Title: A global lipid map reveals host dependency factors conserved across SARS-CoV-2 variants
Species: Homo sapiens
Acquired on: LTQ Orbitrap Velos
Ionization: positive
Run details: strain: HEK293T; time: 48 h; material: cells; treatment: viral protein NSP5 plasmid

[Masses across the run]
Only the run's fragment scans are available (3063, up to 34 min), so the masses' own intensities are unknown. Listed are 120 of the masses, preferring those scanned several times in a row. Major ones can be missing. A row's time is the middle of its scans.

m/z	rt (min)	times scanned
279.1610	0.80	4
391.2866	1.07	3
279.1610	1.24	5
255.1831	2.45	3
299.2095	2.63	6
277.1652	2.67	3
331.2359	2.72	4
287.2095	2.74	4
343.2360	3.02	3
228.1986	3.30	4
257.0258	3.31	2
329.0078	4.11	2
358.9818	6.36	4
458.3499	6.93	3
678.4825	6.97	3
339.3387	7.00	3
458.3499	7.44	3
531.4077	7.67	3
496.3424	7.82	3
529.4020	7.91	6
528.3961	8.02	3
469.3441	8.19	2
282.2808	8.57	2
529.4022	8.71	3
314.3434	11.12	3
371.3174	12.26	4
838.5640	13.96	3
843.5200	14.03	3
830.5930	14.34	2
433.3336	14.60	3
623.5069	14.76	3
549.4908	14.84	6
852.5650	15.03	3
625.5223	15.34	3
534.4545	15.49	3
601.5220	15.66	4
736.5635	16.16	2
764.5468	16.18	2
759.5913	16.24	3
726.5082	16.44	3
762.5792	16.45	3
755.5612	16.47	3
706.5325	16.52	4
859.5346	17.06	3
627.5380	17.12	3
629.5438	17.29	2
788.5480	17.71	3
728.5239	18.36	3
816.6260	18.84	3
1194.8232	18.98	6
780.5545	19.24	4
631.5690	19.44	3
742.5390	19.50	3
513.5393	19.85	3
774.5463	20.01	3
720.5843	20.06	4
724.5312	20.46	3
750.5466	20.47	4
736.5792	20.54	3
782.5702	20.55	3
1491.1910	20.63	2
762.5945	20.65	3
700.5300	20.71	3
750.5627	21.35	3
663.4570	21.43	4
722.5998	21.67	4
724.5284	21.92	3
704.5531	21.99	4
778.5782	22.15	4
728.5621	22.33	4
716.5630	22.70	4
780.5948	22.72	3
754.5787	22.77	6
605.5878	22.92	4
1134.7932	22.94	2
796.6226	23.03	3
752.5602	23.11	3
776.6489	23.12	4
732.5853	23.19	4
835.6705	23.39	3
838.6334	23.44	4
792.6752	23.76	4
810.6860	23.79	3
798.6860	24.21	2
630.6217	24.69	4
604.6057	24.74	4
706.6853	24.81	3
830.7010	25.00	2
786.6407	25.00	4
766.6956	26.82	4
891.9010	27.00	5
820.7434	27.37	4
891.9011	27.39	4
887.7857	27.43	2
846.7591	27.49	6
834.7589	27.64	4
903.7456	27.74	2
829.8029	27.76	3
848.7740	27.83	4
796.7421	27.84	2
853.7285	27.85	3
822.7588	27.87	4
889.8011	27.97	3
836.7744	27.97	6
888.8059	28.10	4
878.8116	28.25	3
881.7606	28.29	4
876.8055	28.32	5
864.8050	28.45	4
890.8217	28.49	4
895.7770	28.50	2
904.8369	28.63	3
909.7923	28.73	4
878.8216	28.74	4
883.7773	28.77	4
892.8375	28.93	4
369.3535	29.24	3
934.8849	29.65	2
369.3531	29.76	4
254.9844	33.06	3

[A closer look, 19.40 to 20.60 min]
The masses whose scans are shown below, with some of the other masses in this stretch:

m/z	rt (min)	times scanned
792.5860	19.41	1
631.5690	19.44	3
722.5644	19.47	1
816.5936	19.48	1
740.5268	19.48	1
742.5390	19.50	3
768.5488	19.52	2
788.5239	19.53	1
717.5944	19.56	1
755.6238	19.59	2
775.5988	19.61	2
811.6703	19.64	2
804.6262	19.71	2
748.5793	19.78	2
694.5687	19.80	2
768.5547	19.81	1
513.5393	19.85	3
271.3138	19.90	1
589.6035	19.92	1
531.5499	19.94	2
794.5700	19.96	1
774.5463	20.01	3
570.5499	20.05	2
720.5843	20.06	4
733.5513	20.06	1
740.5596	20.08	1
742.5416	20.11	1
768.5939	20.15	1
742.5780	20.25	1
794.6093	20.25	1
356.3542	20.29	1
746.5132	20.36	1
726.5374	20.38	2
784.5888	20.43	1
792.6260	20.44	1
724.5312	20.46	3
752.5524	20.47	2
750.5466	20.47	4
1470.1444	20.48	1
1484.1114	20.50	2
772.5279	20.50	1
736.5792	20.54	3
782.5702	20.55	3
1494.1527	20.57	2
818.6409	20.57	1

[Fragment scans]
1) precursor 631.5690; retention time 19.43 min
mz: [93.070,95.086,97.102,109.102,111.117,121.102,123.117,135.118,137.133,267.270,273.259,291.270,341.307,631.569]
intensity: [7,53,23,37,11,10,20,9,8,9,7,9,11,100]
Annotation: C41H75O4+; most likely C41H76O5 as [M+H-H2O]+. No structure assigned. Confidence 0.90. Class: Glycerolipids.
Fragment ions: 93.070 C7H9+ | 95.086 C7H11+ | 97.102 C7H13+ | 109.102 C8H13+ | 111.117 C8H15+ | 121.102 C9H13+ | 123.117 C9H15+ | 135.118 C10H15+ | 137.133 C10H17+ | 267.270 C18H35O+ | 273.259 C20H33+ | 291.270 C20H35O+ | 341.307 C21H41O3+ | 631.569 C41H75O4+ (precursor)

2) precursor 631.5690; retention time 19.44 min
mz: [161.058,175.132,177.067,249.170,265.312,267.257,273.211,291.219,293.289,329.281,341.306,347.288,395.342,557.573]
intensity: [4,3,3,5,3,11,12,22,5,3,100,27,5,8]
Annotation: Tentative composition C41H75O4+.

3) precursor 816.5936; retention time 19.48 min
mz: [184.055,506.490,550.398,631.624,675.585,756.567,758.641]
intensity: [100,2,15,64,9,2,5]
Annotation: Tentative composition C48H83NO7P+. A better scan would help confirm this. Much of the strong signal is not assigned to this ion.

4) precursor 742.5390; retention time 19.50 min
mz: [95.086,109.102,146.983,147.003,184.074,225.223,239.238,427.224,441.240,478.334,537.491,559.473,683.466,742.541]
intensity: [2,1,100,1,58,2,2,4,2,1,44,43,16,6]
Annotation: Probably PC 31:0, C39H78NO8P, as [M+Na]+. Confidence 0.82.
Fragment ions: 146.983 C2H5NaO4P+ | 537.491 C34H65O4+ | 559.473 C34H64NaO4+ loss of C5H14NO4P | 683.466 C36H69NaO8P+ loss of C3H9N | 742.541 C39H78NNaO8P+ (precursor)

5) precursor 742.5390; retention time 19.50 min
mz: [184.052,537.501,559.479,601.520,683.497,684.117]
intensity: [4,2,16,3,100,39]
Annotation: Tentative composition C39H78NNaO8P+. A better scan would help confirm this.

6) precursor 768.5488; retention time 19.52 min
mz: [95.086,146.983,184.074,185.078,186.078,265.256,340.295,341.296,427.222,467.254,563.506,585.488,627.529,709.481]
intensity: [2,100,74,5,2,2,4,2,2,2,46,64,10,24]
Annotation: Tentative composition C43H77NO8P+. The selected precursor is its M+2 isotope peak.

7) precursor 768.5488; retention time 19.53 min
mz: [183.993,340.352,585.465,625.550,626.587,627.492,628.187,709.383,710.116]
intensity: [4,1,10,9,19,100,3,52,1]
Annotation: The ion is C43H77NO8P+. Confidence 0.92. Class: Glycerophospholipids. The selected precursor is its M+2 isotope peak.

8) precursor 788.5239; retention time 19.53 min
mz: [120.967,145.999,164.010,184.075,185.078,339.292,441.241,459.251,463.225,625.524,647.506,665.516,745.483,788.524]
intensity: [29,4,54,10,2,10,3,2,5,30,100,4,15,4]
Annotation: Tentative composition C43H76NNaO8P+. Confidence 0.84. Class: Glycerophospholipids.
Fragment ions: 164.010 C2H8NNaO4P+ | 339.292 C21H39O3+ | 463.225 C23H37NaO6P+ | 625.524 C41H69O4+ loss of C2H7NNaO4P | 745.483 C41H71NaO8P+ loss of C2H5N | 788.524 C43H76NNaO8P+ (precursor)

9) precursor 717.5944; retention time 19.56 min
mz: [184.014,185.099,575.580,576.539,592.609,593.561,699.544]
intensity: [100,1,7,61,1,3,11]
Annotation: C40H82N2O6P+; most likely C40H81N2O6P as [M+H]+. No structure assigned. Confidence 0.77. Class: Sphingolipids.
Fragment ions: 575.580 C39H75O2+ loss of CH7N2O4P | 576.539 C37H70NO3+

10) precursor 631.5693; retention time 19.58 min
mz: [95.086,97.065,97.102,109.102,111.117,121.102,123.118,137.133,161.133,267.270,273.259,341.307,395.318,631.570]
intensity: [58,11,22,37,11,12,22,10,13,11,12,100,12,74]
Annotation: C41H75O4+; most likely C41H76O5 as [M+H-H2O]+. No structure assigned. Confidence 0.91. Class: Glycerolipids.
Fragment ions: 95.086 C7H11+ | 97.065 C6H9O+ | 97.102 C7H13+ | 109.102 C8H13+ | 111.117 C8H15+ | 121.102 C9H13+ | 123.118 C9H15+ | 137.133 C10H17+ | 161.133 C12H17+ | 267.270 C18H35O+ | 273.259 C20H33+ | 341.307 C21H41O3+ | 395.318 C24H43O4+ | 631.570 C41H75O4+ (precursor)

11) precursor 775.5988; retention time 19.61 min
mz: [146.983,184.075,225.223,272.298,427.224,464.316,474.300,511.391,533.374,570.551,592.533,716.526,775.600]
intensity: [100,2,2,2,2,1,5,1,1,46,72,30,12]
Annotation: Tentative composition C42H84N2O8P+. Confidence 0.90. Class: Glycerophospholipids. A better scan would help confirm this.
Fragment ions: 474.300 C24H45NO6P+ | 592.533 C37H70NO4+ loss of C5H14NO4P | 716.526 C39H75NO8P+ loss of C3H9N | 775.600 C42H84N2O8P+ (precursor)

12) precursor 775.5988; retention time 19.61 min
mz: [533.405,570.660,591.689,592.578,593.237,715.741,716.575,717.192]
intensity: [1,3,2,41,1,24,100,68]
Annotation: Tentative composition C42H84N2O8P+. A better scan would help confirm this.

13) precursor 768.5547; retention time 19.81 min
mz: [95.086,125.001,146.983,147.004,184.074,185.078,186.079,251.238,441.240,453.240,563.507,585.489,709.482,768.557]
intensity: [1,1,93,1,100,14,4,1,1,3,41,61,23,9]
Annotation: Tentative composition C41H80NNaO8P+. Confidence 0.74. Class: Glycerophospholipids.
Fragment ions: 146.983 C2H5NaO4P+ | 563.507 C36H67O4+ | 585.489 C36H66NaO4+ loss of C5H14NO4P | 709.482 C38H71NaO8P+ loss of C3H9N | 768.557 C41H80NNaO8P+ (precursor)

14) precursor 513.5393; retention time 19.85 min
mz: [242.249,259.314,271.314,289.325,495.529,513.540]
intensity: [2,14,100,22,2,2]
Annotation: Likely inorganic or metal-containing ion. A better scan would help confirm this. Confidence 0.78.

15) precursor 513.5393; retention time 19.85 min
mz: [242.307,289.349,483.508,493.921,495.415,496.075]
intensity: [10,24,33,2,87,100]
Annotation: Likely inorganic or metal-containing ion. A better scan would help confirm this. Confidence 0.78.

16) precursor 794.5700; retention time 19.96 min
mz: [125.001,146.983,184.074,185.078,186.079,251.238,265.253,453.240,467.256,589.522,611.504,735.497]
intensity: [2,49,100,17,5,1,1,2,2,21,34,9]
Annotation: Tentative composition C43H82NNaO8P+. Confidence 0.67. Class: Glycerophospholipids.
Fragment ions: 146.983 C2H5NaO4P+ | 735.497 C40H73NaO8P+ loss of C3H9N

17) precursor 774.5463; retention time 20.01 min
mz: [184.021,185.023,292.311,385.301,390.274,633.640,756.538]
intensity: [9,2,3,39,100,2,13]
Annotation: Tentative composition C45H77NO7P+. A better scan would help confirm this.

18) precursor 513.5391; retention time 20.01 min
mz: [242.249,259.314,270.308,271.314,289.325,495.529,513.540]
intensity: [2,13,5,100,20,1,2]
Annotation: Likely inorganic or metal-containing ion. A better scan would help confirm this. Confidence 0.76.

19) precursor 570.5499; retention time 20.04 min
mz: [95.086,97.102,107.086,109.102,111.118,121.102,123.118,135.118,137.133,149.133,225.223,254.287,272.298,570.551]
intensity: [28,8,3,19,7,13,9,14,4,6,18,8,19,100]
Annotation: By mass alone: 149.133 C11H17+, 137.133 C10H17+, 135.118 C10H15+, 123.118 C9H15+, 121.102 C9H13+, 111.118 C8H15+, 109.102 C8H13+, 107.086 C8H11+, 97.102 C7H13+, 95.086 C7H11+. No confident formula. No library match.

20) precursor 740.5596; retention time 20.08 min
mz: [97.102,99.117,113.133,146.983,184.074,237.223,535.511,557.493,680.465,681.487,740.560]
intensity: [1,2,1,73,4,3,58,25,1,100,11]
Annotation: A weak lead: PC O-32:1, C40H80NO7P, [M+Na]+. Confidence 0.55.
Fragment ions: 146.983 C2H5NaO4P+ | 535.511 C35H67O3+ | 557.493 C35H66NaO3+ loss of C5H14NO4P | 681.487 C37H71NaO7P+ loss of C3H9N | 740.560 C40H80NNaO7P+ (precursor)

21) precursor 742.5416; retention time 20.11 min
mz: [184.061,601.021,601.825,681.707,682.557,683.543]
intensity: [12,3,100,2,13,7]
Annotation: Tentative composition C41H77NO8P+. Much of the strong signal is not assigned to this ion.

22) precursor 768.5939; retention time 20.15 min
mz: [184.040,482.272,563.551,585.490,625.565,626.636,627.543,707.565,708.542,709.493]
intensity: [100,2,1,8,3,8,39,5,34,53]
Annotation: Tentative composition C44H83NO7P+. A better scan would help confirm this.

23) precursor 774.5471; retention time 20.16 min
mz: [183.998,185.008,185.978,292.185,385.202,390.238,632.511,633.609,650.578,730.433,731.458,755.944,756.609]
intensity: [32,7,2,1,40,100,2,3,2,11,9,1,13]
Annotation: Tentative composition C45H77NO7P+.

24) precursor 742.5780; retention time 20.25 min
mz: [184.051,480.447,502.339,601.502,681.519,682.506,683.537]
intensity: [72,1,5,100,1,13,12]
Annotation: Tentative composition C42H81NO7P+.

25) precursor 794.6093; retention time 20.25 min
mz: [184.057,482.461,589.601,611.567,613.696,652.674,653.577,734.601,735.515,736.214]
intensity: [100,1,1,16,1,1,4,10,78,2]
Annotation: Tentative composition C46H85NO7P+. A better scan would help confirm this.

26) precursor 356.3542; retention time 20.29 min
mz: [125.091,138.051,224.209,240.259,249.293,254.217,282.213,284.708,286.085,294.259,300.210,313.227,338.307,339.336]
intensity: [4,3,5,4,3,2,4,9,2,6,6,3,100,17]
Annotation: The ion is C22H46NO2+. Much of the strong signal is not assigned to this ion.

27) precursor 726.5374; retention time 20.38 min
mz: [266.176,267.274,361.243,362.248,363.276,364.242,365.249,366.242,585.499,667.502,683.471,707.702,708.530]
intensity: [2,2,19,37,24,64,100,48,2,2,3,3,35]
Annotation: Tentative composition C41H75NO7P+. The selected precursor is its M+2 isotope peak. Confidence 0.62.

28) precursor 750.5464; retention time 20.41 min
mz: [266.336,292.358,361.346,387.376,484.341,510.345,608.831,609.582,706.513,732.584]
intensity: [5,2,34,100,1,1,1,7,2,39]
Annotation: Tentative composition C43H77NO7P+.

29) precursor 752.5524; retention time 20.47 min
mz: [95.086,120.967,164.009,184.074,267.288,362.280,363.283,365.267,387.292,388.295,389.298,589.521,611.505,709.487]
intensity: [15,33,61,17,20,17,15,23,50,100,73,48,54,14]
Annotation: By mass alone: 95.086 C7H11+. No confident formula. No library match.

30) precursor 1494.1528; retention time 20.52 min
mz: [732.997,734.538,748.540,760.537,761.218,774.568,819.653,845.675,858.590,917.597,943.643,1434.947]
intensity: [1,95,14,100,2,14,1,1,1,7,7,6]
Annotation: Tentative composition C80H164N2NaO16P2+. This ion alone may not settle the call. Much of the strong signal is not assigned to this ion.

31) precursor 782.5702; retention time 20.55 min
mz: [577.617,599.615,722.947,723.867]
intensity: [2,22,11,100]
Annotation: Tentative composition C42H82NNaO8P+. Much of the strong signal is not assigned to this ion.

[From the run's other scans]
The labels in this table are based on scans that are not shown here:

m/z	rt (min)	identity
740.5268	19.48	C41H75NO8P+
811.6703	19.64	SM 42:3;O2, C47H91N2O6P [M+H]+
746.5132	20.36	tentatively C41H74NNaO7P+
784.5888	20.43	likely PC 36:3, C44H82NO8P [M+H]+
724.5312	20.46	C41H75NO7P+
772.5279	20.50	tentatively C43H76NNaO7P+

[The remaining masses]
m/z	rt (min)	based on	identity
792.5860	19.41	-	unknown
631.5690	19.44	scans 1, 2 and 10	probably C41H76O5 [M+H-H2O]+
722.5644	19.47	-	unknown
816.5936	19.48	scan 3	tentatively C48H83NO7P+ (the spectrum may be mixed)
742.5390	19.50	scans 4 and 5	likely PC 31:0, C39H78NO8P [M+Na]+
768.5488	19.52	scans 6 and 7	perhaps an isotope peak of C43H77NO8P+
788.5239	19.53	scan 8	tentatively C43H76NNaO8P+
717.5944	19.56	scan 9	probably C40H81N2O6P [M+H]+
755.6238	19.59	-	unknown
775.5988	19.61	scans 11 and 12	tentatively C42H84N2O8P+
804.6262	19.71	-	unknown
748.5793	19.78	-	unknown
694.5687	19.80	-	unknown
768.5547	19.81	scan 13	tentatively C41H80NNaO8P+
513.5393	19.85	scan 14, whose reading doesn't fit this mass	unknown
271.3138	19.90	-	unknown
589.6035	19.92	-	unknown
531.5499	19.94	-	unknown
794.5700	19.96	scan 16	tentatively C43H82NNaO8P+
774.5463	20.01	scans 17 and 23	tentatively C45H77NO7P+
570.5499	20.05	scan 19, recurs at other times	unknown (perhaps background, or a peak's tail)
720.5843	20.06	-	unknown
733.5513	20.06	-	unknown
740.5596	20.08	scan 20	tentatively PC O-32:1, C40H80NO7P [M+Na]+
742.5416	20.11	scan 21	tentatively C41H77NO8P+ (the spectrum may be mixed)
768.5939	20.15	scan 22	tentatively C44H83NO7P+
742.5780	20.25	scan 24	tentatively C42H81NO7P+
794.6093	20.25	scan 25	tentatively C46H85NO7P+
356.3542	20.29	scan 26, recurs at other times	probably C22H46NO2+ (the spectrum may be mixed) (perhaps background, or a peak's tail)
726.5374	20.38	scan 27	perhaps an isotope peak of C41H75NO7P+
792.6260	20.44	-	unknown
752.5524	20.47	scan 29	unknown
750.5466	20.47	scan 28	tentatively C43H77NO7P+
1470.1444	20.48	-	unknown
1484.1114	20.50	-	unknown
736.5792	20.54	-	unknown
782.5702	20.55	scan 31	tentatively C42H82NNaO8P+ (the spectrum may be mixed)
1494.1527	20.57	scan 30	tentatively C80H164N2NaO16P2+ (the spectrum may be mixed)
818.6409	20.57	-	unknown